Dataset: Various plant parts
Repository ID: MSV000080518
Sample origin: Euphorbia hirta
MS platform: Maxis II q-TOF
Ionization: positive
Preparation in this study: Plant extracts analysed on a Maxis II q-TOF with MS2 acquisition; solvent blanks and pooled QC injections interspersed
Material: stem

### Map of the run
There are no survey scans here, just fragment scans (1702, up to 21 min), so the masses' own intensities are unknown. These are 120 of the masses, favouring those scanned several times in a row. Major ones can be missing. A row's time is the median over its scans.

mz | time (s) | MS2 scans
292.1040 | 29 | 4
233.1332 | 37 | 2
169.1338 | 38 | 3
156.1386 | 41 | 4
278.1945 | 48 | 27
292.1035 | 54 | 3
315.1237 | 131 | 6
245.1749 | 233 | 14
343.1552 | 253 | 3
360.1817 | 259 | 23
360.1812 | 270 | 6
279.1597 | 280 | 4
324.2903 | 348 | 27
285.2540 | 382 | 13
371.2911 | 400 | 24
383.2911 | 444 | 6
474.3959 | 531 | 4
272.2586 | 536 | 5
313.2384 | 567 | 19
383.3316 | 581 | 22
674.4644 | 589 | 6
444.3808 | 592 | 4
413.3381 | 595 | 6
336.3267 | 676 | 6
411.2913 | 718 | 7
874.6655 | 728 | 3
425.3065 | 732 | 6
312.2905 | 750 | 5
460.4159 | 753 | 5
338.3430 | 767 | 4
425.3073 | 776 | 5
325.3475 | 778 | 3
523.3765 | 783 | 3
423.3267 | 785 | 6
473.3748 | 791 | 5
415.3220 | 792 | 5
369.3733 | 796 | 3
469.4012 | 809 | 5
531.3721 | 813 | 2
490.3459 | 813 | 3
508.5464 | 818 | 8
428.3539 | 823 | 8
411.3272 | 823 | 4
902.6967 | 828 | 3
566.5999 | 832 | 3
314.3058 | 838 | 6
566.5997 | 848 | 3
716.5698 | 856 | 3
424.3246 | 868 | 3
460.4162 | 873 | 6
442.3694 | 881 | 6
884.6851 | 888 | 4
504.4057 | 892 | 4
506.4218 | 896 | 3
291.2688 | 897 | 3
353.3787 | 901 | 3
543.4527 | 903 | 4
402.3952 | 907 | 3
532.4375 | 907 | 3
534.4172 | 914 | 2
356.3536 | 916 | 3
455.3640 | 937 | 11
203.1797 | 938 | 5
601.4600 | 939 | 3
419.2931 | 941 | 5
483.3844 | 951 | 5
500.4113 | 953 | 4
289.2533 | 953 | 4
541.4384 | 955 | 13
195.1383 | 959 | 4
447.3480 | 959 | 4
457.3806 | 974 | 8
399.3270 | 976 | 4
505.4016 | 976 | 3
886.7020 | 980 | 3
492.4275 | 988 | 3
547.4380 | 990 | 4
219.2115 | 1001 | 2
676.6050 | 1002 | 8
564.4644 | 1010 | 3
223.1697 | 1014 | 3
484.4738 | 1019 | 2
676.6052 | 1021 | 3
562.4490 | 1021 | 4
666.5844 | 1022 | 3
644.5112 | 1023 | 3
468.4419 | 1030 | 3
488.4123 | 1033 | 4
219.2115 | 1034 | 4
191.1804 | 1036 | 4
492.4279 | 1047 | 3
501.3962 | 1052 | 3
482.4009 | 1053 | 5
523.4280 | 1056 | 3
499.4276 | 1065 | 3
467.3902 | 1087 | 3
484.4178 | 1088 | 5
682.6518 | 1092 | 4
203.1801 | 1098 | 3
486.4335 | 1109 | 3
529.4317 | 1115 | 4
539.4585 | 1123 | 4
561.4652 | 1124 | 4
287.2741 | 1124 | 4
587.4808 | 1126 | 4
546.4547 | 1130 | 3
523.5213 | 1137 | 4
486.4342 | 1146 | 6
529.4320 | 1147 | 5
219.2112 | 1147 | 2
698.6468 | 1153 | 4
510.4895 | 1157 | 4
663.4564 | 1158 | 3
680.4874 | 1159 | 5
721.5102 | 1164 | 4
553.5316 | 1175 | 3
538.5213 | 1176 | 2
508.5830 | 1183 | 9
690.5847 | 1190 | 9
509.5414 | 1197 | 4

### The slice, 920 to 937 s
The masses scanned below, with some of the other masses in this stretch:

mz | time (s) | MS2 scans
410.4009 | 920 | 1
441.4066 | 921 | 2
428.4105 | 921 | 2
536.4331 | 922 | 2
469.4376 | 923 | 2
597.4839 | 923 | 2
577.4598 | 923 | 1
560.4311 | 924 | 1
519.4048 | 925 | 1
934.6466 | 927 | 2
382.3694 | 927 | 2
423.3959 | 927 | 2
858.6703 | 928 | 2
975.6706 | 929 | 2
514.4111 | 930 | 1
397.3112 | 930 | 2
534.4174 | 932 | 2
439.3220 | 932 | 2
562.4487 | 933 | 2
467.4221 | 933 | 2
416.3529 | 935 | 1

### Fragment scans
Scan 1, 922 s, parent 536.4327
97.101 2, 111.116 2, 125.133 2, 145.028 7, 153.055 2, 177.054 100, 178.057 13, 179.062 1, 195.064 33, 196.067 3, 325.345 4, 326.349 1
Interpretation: Likely formula C32H54O5 ([M+NH4]+, ion C32H58NO5+). Class: Cinnamic acids and derivatives.
Annotated peaks:
m/z 145.028 C9H5O2+
m/z 177.054 C10H9O3+
m/z 195.064 C10H11O4+
m/z 325.345 C22H45O+
Structure candidates for C32H54O5 [M+NH4]+, most likely first:
COc1cc(C=CC(=O)OCCCCCCCCCCCCCCCCCCCCCCO)ccc1O (in silico) 10%
CCCCCCCCCCCCCCCCC(O)CCCCCOC(=O)C=Cc1ccc(O)c(OC)c1 (in silico) 3%
not listed 87%

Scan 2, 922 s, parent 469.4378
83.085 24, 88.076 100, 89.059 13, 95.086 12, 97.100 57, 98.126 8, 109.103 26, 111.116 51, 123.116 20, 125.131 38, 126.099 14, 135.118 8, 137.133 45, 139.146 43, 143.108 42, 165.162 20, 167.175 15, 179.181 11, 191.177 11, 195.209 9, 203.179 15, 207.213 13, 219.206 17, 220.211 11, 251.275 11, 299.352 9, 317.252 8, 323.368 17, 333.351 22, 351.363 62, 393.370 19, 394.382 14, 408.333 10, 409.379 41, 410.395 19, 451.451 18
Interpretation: Ion formula C28H57N2O3+; adduct and structure open. This ion alone may not settle the call.
Annotated peaks:
m/z 83.085 C6H11+
m/z 88.076 C4H10NO+
m/z 95.086 C7H11+
m/z 97.100 C7H13+
m/z 111.116 C8H15+
m/z 123.116 C9H15+
m/z 125.131 C9H17+
m/z 195.209 C14H27+
m/z 203.179 C15H23+
m/z 219.206 C11H27N2O2+
m/z 323.368 C23H47+
m/z 333.351 C24H45+
m/z 351.363 C24H47O+
m/z 393.370 C26H49O2+ loss of C2H8N2O
m/z 409.379 C25H49N2O2+ loss of C3H8O
m/z 410.395 C26H52NO2+ loss of C2H5NO

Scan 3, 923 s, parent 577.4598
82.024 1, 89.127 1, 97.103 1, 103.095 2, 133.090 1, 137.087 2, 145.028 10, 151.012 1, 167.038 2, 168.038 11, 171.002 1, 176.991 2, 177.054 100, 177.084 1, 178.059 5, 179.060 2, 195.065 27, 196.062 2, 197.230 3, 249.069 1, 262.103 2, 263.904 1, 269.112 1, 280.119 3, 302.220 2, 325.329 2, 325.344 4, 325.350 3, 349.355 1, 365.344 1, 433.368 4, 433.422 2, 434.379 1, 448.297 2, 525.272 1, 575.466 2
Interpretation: Best ion formula, uncertain: C34H61N2O5+. This ion alone may not settle the call.
Annotated peaks:
m/z 145.028 C9H5O2+
m/z 177.054 C10H9O3+
m/z 195.065 C10H11O4+
m/z 433.368 C28H49O3+

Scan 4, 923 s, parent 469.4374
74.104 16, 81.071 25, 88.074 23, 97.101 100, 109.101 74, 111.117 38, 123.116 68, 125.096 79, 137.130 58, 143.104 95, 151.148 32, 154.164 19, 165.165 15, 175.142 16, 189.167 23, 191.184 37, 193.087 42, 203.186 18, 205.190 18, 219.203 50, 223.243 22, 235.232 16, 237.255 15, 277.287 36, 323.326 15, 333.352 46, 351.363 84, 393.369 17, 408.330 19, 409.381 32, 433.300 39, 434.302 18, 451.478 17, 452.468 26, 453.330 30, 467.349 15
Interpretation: Ion formula C28H57N2O3+; adduct and structure open. This ion alone may not settle the call.

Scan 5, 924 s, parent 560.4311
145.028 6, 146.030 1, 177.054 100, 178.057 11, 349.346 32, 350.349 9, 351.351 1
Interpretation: Likely formula C34H54O5 ([M+NH4]+, ion C34H58NO5+).
Annotated peaks:
m/z 145.028 C9H5O2+
m/z 177.054 C10H9O3+
m/z 349.346 C24H45O+

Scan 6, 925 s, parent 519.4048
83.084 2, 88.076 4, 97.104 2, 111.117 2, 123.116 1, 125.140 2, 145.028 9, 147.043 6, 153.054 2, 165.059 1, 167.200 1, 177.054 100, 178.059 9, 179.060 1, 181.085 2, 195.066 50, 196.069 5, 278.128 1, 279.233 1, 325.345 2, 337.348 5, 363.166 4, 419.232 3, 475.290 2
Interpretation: Comes out with scan 1, and together they fit one molecule, C32H54O5, as [M+NH4]+ there and [M+H]+ here. That would make the ion C32H55O5+.
Annotated peaks:
m/z 145.028 C9H5O2+
m/z 147.043 C9H7O2+
m/z 177.054 C10H9O3+
m/z 195.066 C10H11O4+
m/z 337.348 C23H45O+
Structure candidates for C32H54O5 [M+H]+, most likely first:
COc1cc(C=CC(=O)OCCCCCCCCCCCCCCCCCCCCCCO)ccc1O (in silico) 8%
CCCCCCCCCCCCCCCCC(O)CCCCCOC(=O)C=Cc1ccc(O)c(OC)c1 (in silico) 4%
not listed 88%

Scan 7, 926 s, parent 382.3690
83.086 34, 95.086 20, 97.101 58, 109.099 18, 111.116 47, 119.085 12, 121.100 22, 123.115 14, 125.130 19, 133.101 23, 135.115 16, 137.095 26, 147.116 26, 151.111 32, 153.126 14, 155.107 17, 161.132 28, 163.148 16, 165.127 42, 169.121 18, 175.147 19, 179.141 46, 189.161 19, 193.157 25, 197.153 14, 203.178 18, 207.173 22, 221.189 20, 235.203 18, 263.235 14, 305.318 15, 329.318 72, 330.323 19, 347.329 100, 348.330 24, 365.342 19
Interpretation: Likely formula C24H44O2 ([M+NH4]+, ion C24H48NO2+).
Annotated peaks:
m/z 83.086 C6H11+
m/z 95.086 C7H11+
m/z 97.101 C7H13+
m/z 111.116 C8H15+
m/z 119.085 C9H11+
m/z 121.100 C9H13+
m/z 133.101 C10H13+
m/z 137.095 C9H13O+
m/z 147.116 C11H15+
m/z 151.111 C10H15O+
m/z 153.126 C10H17O+
m/z 155.107 C9H15O2+
m/z 161.132 C12H17+
m/z 163.148 C12H19+
m/z 165.127 C11H17O+
m/z 169.121 C10H17O2+
m/z 175.147 C13H19+
m/z 179.141 C12H19O+
m/z 197.153 C12H21O2+
m/z 203.178 C15H23+
m/z 207.173 C14H23O+
m/z 305.318 C22H41+ loss of C2H7NO2
m/z 329.318 C24H41+ loss of 2 H2O + NH3
m/z 347.329 C24H43O+ loss of H2O + NH3
m/z 365.342 C24H45O2+ loss of NH3

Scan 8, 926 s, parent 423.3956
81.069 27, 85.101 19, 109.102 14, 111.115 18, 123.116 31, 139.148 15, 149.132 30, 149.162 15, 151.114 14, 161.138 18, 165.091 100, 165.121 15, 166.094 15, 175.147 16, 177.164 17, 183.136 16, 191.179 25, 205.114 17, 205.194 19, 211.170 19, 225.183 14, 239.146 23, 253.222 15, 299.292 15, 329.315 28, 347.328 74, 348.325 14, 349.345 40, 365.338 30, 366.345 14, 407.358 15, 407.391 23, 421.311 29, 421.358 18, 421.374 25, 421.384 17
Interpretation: Ion formula C26H51N2O2+; adduct and structure open. This ion alone may not settle the call.
Annotated peaks:
m/z 81.069 C6H9+
m/z 85.101 C6H13+
m/z 109.102 C8H13+
m/z 123.116 C9H15+
m/z 139.148 C10H19+
m/z 165.091 C10H13O2+
m/z 175.147 C13H19+
m/z 177.164 C13H21+
m/z 191.179 C14H23+
m/z 205.194 C15H25+
m/z 211.170 C13H23O2+
m/z 225.183 C14H25O2+
m/z 299.292 C19H39O2+
m/z 329.315 C19H41N2O2+ loss of C7H10
m/z 347.328 C24H43O+ loss of C2H8N2O
m/z 348.325 C23H42NO+ loss of C3H9NO
m/z 349.345 C24H45O+ loss of C2H6N2O
m/z 365.338 C24H45O2+ loss of C2H6N2

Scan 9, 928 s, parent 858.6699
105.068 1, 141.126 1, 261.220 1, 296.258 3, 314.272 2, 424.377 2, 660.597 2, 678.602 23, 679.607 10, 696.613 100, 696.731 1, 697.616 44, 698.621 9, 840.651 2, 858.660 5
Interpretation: Likely the lipid HexCer 42:2;O5 (C48H91NO11, [M+H]+). This scan alone may not settle the call.
Annotated peaks:
m/z 678.602 C42H80NO5+
m/z 696.613 C42H82NO6+
m/z 858.660 precursor

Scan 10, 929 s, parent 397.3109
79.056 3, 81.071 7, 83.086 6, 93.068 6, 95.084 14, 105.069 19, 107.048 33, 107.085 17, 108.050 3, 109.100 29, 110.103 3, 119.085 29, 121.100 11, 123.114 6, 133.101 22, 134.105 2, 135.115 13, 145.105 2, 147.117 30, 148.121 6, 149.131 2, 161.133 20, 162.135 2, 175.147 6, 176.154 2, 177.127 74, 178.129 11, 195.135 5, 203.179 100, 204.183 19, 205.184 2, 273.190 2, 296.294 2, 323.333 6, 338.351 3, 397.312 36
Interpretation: Best ion formula, uncertain: C27H41O2+. This scan alone may not settle the call.
Annotated peaks:
m/z 83.086 C6H11+
m/z 93.068 C7H9+
m/z 95.084 C7H11+
m/z 105.069 C8H9+
m/z 107.048 C7H7O+
m/z 107.085 C8H11+
m/z 109.100 C8H13+
m/z 119.085 C9H11+
m/z 121.100 C9H13+
m/z 133.101 C10H13+
m/z 147.117 C11H15+
m/z 161.133 C12H17+
m/z 175.147 C13H19+
m/z 177.127 C12H17O+
m/z 203.179 C15H23+
m/z 397.312 precursor
Structure candidates for C27H42O3 [M+H-H2O]+, most likely first:
delta7-Dafachronic acid, CC(CCCC(C)C1CCC2C3=CCC4CC(=O)CCC4(C)C3CCC21C)C(=O)O 15%
16-Dehydroepicalcitriol, C=C1C(=CC=C2CCCC3(C)C(C(C)CCCC(C)(C)O)=CCC23)CC(O)CC1O 3%
not listed 82%

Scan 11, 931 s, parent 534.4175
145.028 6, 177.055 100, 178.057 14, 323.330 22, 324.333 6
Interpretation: Likely formula C32H52O5 ([M+NH4]+, ion C32H56NO5+). Class: Cinnamic acids and derivatives.
Annotated peaks:
m/z 145.028 C9H5O2+
m/z 177.055 C10H9O3+
m/z 323.330 C22H43O+

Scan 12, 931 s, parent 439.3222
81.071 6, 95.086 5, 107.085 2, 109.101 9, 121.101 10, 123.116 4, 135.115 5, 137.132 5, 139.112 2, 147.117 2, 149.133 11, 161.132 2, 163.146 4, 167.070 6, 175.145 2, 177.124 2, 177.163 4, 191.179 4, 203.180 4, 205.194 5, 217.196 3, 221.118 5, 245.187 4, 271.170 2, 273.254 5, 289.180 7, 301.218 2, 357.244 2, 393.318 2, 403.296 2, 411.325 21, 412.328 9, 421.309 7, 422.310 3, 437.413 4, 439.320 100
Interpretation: Ion formula C29H43O3+; adduct and structure open.
Annotated peaks:
m/z 81.071 C6H9+
m/z 95.086 C7H11+
m/z 107.085 C8H11+
m/z 109.101 C8H13+
m/z 121.101 C9H13+
m/z 123.116 C9H15+
m/z 135.115 C10H15+
m/z 137.132 C10H17+
m/z 139.112 C9H15O+
m/z 147.117 C11H15+
m/z 161.132 C12H17+
m/z 163.146 C12H19+
m/z 167.070 C9H11O3+
m/z 177.163 C13H21+
m/z 191.179 C14H23+
m/z 203.180 C15H23+
m/z 205.194 C15H25+
m/z 217.196 C16H25+
m/z 221.118 C13H17O3+
m/z 271.170 C18H23O2+
m/z 289.180 C18H25O3+
m/z 357.244 C23H33O3+ loss of C6H10
m/z 403.296 C29H39O+ loss of 2 H2O
m/z 411.325 C28H43O2+ loss of CO
m/z 421.309 C29H41O2+ loss of H2O
m/z 439.320 precursor

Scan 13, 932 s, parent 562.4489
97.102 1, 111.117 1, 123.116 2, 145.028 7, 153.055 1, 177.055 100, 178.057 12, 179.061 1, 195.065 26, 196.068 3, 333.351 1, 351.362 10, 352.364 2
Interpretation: Likely formula C34H56O5 ([M+NH4]+, ion C34H60NO5+). Class: Cinnamic acids and derivatives.
Annotated peaks:
m/z 145.028 C9H5O2+
m/z 177.055 C10H9O3+
m/z 195.065 C10H11O4+
m/z 351.362 C24H47O+

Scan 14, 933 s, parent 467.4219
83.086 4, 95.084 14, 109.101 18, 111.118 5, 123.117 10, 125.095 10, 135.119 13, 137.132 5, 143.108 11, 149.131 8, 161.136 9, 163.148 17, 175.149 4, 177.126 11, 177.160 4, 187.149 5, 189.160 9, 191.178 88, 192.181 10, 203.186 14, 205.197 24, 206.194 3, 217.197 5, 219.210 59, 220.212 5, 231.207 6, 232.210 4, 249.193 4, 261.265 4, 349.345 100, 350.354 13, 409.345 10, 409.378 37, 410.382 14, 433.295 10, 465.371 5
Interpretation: Formula C28H54N2O3 ([M+H]+), rings plus double bonds: 3. No structure assigned.
Annotated peaks:
m/z 95.084 C7H11+
m/z 109.101 C8H13+
m/z 123.117 C9H15+
m/z 125.095 C8H13O+
m/z 137.132 C10H17+
m/z 163.148 C12H19+
m/z 177.126 C12H17O+
m/z 189.160 C9H21N2O2+
m/z 191.178 C14H23+
m/z 219.210 C16H27+
m/z 231.207 C12H27N2O2+
m/z 349.345 C24H45O+
m/z 409.378 C25H49N2O2+ loss of C3H6O

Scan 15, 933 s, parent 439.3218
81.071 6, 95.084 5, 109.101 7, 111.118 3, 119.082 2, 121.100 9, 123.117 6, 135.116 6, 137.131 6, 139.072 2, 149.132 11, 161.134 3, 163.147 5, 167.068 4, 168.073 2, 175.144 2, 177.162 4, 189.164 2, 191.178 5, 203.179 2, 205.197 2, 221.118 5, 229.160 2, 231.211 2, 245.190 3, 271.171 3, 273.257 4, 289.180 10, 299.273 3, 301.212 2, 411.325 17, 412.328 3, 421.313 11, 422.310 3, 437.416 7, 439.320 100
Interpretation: Ion formula C29H43O3+; adduct and structure open.
Annotated peaks:
m/z 95.084 C7H11+
m/z 109.101 C8H13+
m/z 111.118 C8H15+
m/z 121.100 C9H13+
m/z 123.117 C9H15+
m/z 135.116 C10H15+
m/z 137.131 C10H17+
m/z 163.147 C12H19+
m/z 177.162 C13H21+
m/z 189.164 C14H21+
m/z 191.178 C14H23+
m/z 203.179 C15H23+
m/z 231.211 C17H27+
m/z 245.190 C17H25O+
m/z 273.257 C20H33+
m/z 289.180 C18H25O3+
m/z 299.273 C22H35+
m/z 411.325 C28H43O2+ loss of CO
m/z 439.320 precursor
Structure candidates for C29H42O3 [M+H]+, most likely first:
CC(C)=CCCC(C)=CCCC(C)=CCCC1(C)CCc2c(C=O)c(O)c(C)c(C)c2O1 17%
CC(C)=CCCC(C)=CCCC(C)=CCCC1(C)CCc2c(C)c(OC=O)cc(C)c2O1 3%
CC(C)=CCCC(C)=CCCC(C)=CCCC1(C)CCc2c(C)c(O)c(C=O)c(C)c2O1 3%
not listed 77%

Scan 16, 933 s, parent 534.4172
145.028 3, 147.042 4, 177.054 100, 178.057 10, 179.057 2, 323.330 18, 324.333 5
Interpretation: Likely formula C32H52O5 ([M+NH4]+, ion C32H56NO5+). Class: Cinnamic acids and derivatives.
Annotated peaks:
m/z 177.054 C10H9O3+
m/z 323.330 C22H43O+

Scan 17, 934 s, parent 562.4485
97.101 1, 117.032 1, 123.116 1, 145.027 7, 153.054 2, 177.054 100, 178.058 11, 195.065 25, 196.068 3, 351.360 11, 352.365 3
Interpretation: Likely formula C34H56O5 ([M+NH4]+, ion C34H60NO5+).
Annotated peaks:
m/z 145.027 C9H5O2+
m/z 177.054 C10H9O3+
m/z 195.065 C10H11O4+
m/z 351.360 C24H47O+

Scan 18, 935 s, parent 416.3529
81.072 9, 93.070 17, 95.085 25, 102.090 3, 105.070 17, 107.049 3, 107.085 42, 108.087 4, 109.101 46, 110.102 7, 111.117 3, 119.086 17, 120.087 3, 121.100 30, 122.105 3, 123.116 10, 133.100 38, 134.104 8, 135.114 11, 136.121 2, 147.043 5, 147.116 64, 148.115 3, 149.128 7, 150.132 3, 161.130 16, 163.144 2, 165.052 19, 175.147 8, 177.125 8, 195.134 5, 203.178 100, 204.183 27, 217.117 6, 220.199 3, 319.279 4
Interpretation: Ion formula C27H46NO2+; adduct and structure open.
Annotated peaks:
m/z 93.070 C7H9+
m/z 95.085 C7H11+
m/z 105.070 C8H9+
m/z 107.085 C8H11+
m/z 109.101 C8H13+
m/z 119.086 C9H11+
m/z 121.100 C9H13+
m/z 123.116 C9H15+
m/z 133.100 C10H13+
m/z 147.043 C9H7O2+
m/z 147.116 C11H15+
m/z 175.147 C13H19+
m/z 203.178 C15H23+

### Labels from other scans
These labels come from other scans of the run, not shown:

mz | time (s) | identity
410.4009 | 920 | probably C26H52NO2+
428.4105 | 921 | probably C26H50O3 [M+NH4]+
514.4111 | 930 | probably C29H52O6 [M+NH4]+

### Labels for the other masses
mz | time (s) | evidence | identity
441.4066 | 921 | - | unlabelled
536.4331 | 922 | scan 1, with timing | probably [M+NH4]+ of the molecule that gives 519.4048 (C32H54O5)
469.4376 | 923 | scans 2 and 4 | probably C28H57N2O3+
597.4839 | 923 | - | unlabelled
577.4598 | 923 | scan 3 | tentatively C34H61N2O5+
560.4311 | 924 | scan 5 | probably C34H54O5 [M+NH4]+
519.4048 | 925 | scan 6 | probably C32H54O5 [M+H]+
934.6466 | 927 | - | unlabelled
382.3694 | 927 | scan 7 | probably C24H44O2 [M+NH4]+
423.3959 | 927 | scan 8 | probably C26H51N2O2+
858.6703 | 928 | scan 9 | likely HexCer 42:2;O5, C48H91NO11 [M+H]+
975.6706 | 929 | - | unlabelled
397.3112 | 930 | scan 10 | tentatively C27H41O2+
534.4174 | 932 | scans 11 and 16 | probably C32H52O5 [M+NH4]+
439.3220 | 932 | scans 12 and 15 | C29H43O3+
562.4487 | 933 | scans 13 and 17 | probably C34H56O5 [M+NH4]+
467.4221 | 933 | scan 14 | probably C28H54N2O3 [M+H]+
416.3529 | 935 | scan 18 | C27H46NO2+

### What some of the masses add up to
- At 925 s, 2 masses probably come from one molecule, C32H54O5: 519.4048 [M+H]+ and 536.4331 [M+NH4]+.